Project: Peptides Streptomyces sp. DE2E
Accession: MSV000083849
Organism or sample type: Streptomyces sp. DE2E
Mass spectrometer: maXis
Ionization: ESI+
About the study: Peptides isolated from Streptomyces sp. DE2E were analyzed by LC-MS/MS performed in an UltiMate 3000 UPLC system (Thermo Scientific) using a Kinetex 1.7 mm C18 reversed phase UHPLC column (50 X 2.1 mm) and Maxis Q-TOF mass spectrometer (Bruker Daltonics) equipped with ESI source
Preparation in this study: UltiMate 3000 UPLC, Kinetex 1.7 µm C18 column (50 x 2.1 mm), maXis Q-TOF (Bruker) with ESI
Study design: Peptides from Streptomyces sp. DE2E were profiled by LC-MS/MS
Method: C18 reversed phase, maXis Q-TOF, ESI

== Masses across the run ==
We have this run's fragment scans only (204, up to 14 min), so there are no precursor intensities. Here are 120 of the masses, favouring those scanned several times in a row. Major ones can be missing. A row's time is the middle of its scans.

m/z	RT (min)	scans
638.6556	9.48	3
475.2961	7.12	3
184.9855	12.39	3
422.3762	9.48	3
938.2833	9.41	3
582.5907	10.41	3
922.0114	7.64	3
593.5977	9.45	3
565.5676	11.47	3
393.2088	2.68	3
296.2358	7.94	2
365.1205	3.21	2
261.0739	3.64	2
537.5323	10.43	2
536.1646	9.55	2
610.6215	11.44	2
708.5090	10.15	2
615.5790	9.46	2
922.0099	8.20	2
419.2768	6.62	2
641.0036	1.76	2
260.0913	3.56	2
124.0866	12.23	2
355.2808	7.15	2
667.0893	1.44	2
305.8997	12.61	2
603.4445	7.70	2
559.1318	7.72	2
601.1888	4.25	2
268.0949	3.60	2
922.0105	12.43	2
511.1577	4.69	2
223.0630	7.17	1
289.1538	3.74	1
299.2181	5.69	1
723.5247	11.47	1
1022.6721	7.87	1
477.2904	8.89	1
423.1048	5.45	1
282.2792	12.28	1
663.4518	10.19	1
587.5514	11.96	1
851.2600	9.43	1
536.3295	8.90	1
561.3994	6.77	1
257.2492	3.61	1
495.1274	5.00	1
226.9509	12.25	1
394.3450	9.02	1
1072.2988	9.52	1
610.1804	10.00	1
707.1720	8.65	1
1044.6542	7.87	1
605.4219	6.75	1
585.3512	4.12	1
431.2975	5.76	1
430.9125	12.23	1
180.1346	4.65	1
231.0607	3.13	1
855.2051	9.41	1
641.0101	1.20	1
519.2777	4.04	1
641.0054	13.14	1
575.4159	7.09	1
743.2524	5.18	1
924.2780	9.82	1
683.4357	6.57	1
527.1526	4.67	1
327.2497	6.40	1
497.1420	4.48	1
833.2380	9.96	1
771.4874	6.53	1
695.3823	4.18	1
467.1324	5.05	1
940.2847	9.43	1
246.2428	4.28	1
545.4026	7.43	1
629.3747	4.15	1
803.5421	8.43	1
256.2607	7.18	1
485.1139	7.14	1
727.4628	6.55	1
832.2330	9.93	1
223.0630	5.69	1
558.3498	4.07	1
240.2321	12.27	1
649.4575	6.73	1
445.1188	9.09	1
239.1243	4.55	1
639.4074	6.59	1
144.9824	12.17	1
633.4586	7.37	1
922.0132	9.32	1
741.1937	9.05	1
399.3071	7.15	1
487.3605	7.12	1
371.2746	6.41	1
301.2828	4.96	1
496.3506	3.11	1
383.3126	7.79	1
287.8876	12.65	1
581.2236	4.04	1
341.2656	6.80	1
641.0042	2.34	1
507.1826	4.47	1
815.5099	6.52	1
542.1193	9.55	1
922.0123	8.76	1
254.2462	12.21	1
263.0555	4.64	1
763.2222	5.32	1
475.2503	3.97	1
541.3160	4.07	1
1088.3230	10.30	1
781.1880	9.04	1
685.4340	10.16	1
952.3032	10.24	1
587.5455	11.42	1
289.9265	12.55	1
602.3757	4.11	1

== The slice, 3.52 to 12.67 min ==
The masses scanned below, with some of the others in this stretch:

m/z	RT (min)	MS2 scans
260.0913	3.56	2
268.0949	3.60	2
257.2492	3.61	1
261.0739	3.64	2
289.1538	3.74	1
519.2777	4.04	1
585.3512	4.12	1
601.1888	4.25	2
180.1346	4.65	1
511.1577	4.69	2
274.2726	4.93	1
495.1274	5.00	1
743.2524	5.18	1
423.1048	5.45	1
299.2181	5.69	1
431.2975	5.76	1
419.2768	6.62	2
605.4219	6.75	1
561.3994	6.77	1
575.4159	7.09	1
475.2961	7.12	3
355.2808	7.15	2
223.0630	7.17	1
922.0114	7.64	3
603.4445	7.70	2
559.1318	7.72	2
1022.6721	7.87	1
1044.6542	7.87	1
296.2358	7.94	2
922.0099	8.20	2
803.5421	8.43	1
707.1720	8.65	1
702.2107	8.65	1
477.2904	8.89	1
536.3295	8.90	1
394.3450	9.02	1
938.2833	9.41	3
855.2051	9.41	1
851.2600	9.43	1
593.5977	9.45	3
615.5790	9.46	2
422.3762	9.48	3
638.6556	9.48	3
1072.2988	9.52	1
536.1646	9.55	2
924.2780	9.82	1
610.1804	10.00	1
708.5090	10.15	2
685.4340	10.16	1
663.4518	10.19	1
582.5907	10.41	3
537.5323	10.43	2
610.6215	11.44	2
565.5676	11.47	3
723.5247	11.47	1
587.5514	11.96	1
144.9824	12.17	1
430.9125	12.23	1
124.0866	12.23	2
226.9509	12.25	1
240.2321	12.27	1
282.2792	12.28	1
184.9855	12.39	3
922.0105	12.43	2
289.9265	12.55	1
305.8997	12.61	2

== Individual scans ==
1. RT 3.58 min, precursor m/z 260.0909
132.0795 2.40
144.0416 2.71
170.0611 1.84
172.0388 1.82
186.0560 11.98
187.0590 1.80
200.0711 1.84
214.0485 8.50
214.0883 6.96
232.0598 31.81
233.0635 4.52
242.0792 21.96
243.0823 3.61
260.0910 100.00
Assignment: Ion C14H14NO4+, likely [M+H]+ of C14H13NO4; structure open.

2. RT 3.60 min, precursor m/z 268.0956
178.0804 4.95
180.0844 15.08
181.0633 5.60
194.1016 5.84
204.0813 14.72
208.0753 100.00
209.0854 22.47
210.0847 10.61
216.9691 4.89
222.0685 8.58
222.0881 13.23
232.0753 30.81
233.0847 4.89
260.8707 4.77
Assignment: Ion C16H14NO3+, likely [M+H]+ of C16H13NO3; structure open. Estimated probability 0.80.
Annotated peaks:
  204.0813 = C15H10N+ (CH2O2 + H2O lost)
  208.0753 = C14H10NO+ (C2H4O2 lost)
  232.0753 = C16H10NO+ (2 H2O lost)

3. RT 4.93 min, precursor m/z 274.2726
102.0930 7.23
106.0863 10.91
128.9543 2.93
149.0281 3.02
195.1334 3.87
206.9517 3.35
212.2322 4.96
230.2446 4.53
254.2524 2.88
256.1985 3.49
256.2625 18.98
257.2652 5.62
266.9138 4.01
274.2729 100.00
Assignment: Ion formula probably C16H36NO2+.

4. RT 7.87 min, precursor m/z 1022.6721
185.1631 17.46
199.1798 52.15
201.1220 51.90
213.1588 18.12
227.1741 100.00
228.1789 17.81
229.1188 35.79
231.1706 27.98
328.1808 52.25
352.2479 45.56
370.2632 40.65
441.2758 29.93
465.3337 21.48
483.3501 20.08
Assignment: Ion C52H92N7O13+, likely [M+H]+ of C52H91N7O13; structure open. Estimated probability 0.85. Class: Peptidomimetics.
Chance of each structure for C52H91N7O13 [M+H]+:
  CC(C)CCCCCCCCCC1CC(=O)NC(CCC(=O)O)C(=O)NC(CC(C)C)C(=O)NC(CC(C)C)C(=O)NC(C(C)C)C(=O)NC(CC(=O)O)C(=O)NC(CC(C)C)C(=O)NC(C(C)C)C(=O)O1 (0.19)
  CCC(C)CCCCCCCCC1CC(=O)NC(CCC(=O)O)C(=O)NC(CC(C)C)C(=O)NC(CC(C)C)C(=O)NC(C(C)C)C(=O)NC(CC(=O)O)C(=O)NC(CC(C)C)C(=O)NC(C(C)C)C(=O)O1 (0.06)
  Surfactin, CCCCCCCCCCCC1CC(=O)NC(CCC(=O)O)C(=O)NC(CC(C)C)C(=O)NC(CC(C)C)C(=O)NC(C(C)C)C(=O)NC(CC(=O)O)C(=O)NC(CC(C)C)C(=O)NC(CC(C)C)C(=O)O1 (0.06)
  not listed (0.69)
Annotated peaks:
  199.1798 = C11H23N2O+
  231.1706 = C11H23N2O3+
  328.1808 = C22H22N3+
  352.2479 = C20H34NO4+
  465.3337 = C27H41N6O+
  483.3501 = C20H47N6O7+

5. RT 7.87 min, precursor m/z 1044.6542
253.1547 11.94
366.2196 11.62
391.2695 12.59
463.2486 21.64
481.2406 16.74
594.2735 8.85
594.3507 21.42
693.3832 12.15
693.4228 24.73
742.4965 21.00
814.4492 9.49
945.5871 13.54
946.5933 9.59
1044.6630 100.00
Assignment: Appears at about the same time as scan 4, and together they fit one molecule, C52H91N7O13, as [M+H]+ there and [M+Na]+ here. The ion is then C52H91N7NaO13+.
Annotated peaks:
  253.1547 = C13H21N2O3+
  366.2196 = C25H29NNa+
  693.4228 = C38H61O11+
  814.4492 = C43H67NaO13+•
  945.5871 = C47H82N6NaO12+ (C5H9NO lost)
  946.5933 = C47H83N6NaO12+•
  1044.6630 = C52H91N7NaO13+ precursor

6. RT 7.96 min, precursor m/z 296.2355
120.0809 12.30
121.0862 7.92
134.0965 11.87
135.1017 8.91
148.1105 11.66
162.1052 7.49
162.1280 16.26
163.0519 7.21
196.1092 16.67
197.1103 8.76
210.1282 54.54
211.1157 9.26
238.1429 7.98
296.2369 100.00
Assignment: Ion formula C21H30N+; adduct and structure open. A better scan would help confirm this.

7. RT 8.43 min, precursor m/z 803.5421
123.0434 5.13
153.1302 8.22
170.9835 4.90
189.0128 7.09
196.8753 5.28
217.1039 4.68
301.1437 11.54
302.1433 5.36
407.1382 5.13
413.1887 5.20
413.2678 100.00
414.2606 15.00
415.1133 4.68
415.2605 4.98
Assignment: Ion formula probably C48H76NaO8+. Estimated probability 0.60.
Annotated peaks:
  123.0434 = C7H7O2+
  217.1039 = C8H18NaO5+
  301.1437 = C18H21O4+
  413.2678 = C26H37O4+
  414.2606 = C22H38O7+•
  415.2605 = C27H36NaO2+

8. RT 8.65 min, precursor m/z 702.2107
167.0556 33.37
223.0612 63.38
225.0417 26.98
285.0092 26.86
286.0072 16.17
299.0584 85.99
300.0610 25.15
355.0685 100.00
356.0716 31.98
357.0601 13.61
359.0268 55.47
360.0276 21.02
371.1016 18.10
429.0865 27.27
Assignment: Likely siloxane background ion. Estimated probability 0.95.

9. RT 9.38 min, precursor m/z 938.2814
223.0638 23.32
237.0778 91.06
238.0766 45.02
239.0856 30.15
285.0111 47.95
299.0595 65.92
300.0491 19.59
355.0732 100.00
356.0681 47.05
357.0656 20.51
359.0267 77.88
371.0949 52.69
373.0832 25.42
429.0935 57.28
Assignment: Likely siloxane background ion. Estimated probability 0.95.

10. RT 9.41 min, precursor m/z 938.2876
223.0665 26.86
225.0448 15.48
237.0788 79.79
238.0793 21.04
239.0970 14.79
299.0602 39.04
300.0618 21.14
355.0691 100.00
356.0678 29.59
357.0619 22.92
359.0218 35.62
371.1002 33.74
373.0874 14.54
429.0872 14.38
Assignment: Likely siloxane background ion. Estimated probability 0.95.

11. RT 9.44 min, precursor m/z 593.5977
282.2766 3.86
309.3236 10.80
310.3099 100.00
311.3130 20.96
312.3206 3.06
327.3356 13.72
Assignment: [M+H]+ of C38H76N2O2; probably CCCCCCCCCCCCCCCCCC(=O)NCCNC(=O)CCCCCCCCCCCCCCCCC or a near isomer. Estimated probability 0.73. Class: Fatty Acyls.
Annotated peaks:
  310.3099 = C20H40NO+

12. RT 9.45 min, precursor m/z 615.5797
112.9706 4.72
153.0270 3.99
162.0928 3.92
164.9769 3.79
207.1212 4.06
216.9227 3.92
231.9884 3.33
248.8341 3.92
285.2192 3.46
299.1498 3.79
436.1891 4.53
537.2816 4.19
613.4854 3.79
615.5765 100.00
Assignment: Elutes with scan 11, and the two masses fit one molecule, C38H76N2O2, as [M+H]+ there and [M+Na]+ here. So this ion is probably C38H76N2NaO2+.

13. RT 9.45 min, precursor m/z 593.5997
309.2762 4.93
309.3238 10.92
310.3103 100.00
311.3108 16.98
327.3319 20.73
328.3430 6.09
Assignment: [M+H]+ of C38H76N2O2; probably CCCCCCCCCCCCCCCCCC(=O)NCCNC(=O)CCCCCCCCCCCCCCCCC or a near isomer. Estimated probability 0.74. Class: Fatty Acyls.
Annotated peaks:
  310.3103 = C20H40NO+

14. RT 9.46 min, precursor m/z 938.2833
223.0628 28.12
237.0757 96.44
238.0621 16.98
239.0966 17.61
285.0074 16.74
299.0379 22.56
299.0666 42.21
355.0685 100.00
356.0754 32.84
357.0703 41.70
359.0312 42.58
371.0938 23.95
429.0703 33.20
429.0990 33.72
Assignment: Likely siloxane background ion. A better scan would help confirm this. Estimated probability 0.93.

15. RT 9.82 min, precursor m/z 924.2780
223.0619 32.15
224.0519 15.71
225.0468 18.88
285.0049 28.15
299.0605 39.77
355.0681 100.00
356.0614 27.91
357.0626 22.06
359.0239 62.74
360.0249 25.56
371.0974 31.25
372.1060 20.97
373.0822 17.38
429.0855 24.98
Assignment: Likely siloxane background ion. Estimated probability 0.95.

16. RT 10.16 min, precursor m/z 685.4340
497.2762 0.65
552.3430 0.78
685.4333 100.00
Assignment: Ion formula C42H63NaO4P+; adduct and structure open. Another ion of the same compound would help confirm this.

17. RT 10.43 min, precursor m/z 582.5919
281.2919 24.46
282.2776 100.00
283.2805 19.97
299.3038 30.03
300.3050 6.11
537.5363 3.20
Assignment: Ion formula probably C36H76N3O2+.

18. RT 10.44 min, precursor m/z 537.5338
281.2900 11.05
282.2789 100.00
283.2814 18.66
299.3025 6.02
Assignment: Tentatively N-[2-(hexadecanoylamino)ethyl]hexadecanamide, CCCCCCCCCCCCCCCC(=O)NCCNC(=O)CCCCCCCCCCCCCCC or a related isomer (C34H68N2O2, [M+H]+). Estimated probability 0.68.
Annotated peaks:
  282.2789 = C18H36NO+

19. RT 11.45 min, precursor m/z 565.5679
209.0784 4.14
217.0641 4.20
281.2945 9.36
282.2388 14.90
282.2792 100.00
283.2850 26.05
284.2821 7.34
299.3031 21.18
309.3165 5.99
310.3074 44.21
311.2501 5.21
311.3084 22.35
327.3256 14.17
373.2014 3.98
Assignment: Ion formula C36H73N2O2+; adduct and structure open. A better scan would help confirm this.

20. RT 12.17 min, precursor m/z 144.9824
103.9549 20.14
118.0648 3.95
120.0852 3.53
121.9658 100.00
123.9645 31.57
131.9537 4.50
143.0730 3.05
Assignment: Likely inorganic or metal-containing ion. Estimated probability 0.80.

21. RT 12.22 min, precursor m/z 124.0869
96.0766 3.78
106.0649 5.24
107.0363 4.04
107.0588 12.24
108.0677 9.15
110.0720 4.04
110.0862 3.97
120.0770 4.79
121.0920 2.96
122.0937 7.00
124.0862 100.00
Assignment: Ion C6H10N3+, likely [M+H]+ of C6H9N3; structure open.

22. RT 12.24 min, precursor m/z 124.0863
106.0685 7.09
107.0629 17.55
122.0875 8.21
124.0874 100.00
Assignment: Ion formula C6H10N3+; adduct and structure open. A better scan would help confirm this.

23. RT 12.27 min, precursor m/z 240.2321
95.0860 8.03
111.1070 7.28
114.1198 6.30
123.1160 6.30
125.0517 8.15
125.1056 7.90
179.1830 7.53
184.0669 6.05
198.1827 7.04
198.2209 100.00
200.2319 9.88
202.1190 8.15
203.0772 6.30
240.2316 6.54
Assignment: Ion formula probably C15H30NO+. Estimated probability 0.69.
Annotated peaks:
  95.0860 = C7H11+
  123.1160 = C9H15+
  198.2209 = C13H28N+ (C2H2O lost)
  240.2316 = C15H30NO+ precursor

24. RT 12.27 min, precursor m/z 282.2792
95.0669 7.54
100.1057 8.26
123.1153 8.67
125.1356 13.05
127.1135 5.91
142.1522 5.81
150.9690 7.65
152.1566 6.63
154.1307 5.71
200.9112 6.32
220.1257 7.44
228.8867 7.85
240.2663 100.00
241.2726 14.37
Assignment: Ion formula probably C18H36NO+.

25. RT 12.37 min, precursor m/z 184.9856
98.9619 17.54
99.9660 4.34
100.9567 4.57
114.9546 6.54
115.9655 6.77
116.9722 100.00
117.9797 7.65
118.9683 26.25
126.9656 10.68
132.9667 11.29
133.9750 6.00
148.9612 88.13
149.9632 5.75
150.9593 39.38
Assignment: Likely inorganic or metal-containing ion. Estimated probability 0.80.

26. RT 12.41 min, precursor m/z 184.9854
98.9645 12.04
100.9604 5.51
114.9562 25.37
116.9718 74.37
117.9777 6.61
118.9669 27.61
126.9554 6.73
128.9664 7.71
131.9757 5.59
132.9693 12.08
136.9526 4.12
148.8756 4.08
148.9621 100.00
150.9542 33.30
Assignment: Likely inorganic or metal-containing ion. Estimated probability 0.80.

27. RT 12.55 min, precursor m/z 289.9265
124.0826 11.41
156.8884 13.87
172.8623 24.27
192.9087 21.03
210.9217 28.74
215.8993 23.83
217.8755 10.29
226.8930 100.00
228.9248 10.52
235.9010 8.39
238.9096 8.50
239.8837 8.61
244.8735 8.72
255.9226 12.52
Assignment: Likely inorganic or metal-containing ion. Estimated probability 0.65.

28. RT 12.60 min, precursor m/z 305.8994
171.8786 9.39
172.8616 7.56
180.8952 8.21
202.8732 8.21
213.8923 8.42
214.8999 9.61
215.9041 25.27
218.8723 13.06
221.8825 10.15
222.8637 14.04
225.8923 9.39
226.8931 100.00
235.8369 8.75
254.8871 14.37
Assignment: Likely inorganic or metal-containing ion. Estimated probability 0.65.

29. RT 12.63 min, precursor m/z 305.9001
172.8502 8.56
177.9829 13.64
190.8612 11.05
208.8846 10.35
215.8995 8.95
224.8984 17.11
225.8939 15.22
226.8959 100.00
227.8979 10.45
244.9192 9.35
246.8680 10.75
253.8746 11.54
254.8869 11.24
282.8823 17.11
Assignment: Likely inorganic or metal-containing ion. Estimated probability 0.65.

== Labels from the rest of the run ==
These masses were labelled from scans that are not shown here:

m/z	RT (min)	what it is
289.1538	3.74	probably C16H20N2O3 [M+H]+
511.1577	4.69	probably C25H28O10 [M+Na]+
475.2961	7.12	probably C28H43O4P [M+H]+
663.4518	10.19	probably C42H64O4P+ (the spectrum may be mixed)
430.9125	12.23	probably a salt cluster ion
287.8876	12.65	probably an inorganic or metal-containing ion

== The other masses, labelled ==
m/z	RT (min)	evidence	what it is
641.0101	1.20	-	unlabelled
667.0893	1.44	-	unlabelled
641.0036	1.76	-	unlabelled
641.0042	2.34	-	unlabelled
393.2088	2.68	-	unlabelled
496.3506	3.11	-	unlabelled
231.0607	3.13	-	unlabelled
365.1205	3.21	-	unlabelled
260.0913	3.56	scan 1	probably C14H13NO4 [M+H]+
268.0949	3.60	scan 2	probably C16H13NO3 [M+H]+
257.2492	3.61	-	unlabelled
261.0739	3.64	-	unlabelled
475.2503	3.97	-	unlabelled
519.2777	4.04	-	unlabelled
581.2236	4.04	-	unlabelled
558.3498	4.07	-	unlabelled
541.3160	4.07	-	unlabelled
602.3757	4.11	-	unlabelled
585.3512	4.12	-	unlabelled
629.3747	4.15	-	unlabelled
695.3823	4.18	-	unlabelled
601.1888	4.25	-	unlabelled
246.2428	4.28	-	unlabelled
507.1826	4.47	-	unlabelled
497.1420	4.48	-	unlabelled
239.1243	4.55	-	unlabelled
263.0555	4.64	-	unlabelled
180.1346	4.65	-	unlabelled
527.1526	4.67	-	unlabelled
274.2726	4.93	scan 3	tentatively C16H36NO2+
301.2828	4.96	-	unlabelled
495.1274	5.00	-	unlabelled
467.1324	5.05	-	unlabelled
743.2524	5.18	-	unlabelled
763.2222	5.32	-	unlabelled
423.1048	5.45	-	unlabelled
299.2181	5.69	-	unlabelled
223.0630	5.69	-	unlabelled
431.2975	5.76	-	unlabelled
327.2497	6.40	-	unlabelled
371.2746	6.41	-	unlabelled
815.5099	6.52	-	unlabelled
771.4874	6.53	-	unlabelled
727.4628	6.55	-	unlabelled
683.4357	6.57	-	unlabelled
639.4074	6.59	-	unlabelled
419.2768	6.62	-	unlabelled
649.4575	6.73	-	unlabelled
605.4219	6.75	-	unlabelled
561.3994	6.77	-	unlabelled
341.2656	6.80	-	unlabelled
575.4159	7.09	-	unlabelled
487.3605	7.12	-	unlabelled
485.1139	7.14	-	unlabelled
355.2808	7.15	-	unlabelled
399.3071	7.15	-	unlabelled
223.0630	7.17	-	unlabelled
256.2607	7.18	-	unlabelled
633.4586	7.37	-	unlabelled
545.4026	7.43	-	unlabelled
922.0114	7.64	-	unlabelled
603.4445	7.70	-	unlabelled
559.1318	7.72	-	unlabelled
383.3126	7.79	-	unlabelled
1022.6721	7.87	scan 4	probably C52H91N7O13 [M+H]+
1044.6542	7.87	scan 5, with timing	probably [M+Na]+ of the molecule that gives 1022.6721 (C52H91N7O13)
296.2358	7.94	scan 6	probably C21H30N+
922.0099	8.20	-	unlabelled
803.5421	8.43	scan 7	tentatively C48H76NaO8+
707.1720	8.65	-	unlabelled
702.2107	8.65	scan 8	probably a siloxane background ion
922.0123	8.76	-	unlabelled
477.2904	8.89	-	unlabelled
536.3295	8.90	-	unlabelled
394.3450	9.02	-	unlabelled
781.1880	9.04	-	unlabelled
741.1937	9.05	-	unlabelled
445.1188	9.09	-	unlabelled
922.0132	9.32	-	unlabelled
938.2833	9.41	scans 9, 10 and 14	probably a siloxane background ion
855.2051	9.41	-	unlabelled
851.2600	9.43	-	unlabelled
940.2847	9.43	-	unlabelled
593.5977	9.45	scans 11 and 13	likely CCCCCCCCCCCCCCCCCC(=O)NCCNC(=O)CCCCCCCCCCCCCCCCC or an isomer, C38H76N2O2 [M+H]+, usually a lab contaminant
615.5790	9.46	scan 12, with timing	probably [M+Na]+ of the molecule that gives 593.5977 (C38H76N2O2), usually a lab contaminant
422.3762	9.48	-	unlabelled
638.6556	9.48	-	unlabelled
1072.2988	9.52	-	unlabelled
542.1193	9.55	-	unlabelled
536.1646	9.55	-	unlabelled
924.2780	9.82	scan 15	probably a siloxane background ion
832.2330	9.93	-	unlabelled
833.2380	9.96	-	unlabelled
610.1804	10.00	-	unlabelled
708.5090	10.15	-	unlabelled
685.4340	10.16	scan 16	probably C42H63NaO4P+
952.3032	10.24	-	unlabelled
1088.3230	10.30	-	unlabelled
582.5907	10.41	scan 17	tentatively C36H76N3O2+
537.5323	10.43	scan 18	tentatively N-[2-(hexadecanoylamino)ethyl]hexadecanamide or an isomer, C34H68N2O2 [M+H]+, usually a lab contaminant
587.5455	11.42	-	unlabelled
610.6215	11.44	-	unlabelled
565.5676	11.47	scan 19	probably C36H73N2O2+
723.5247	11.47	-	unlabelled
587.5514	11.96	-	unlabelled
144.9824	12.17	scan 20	probably an inorganic or metal-containing ion
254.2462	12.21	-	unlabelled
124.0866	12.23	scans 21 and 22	probably C6H9N3 [M+H]+
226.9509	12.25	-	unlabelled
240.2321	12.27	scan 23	tentatively C15H30NO+
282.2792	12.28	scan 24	tentatively C18H36NO+
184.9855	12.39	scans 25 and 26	probably an inorganic or metal-containing ion
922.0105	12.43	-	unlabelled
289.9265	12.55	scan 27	probably an inorganic or metal-containing ion
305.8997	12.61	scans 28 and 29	probably an inorganic or metal-containing ion
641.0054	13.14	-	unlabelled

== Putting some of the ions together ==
- At 7.87 min, 2 masses probably come from one molecule, C52H91N7O13: 1022.6721 [M+H]+ and 1044.6542 [M+Na]+.
- At 9.45 min, 2 masses probably come from one molecule, likely CCCCCCCCCCCCCCCCCC(=O)NCCNC(=O)CCCCCCCCCCCCCCCCC or an isomer (C38H76N2O2), usually a lab contaminant: 593.5977 [M+H]+ and 615.5790 [M+Na]+.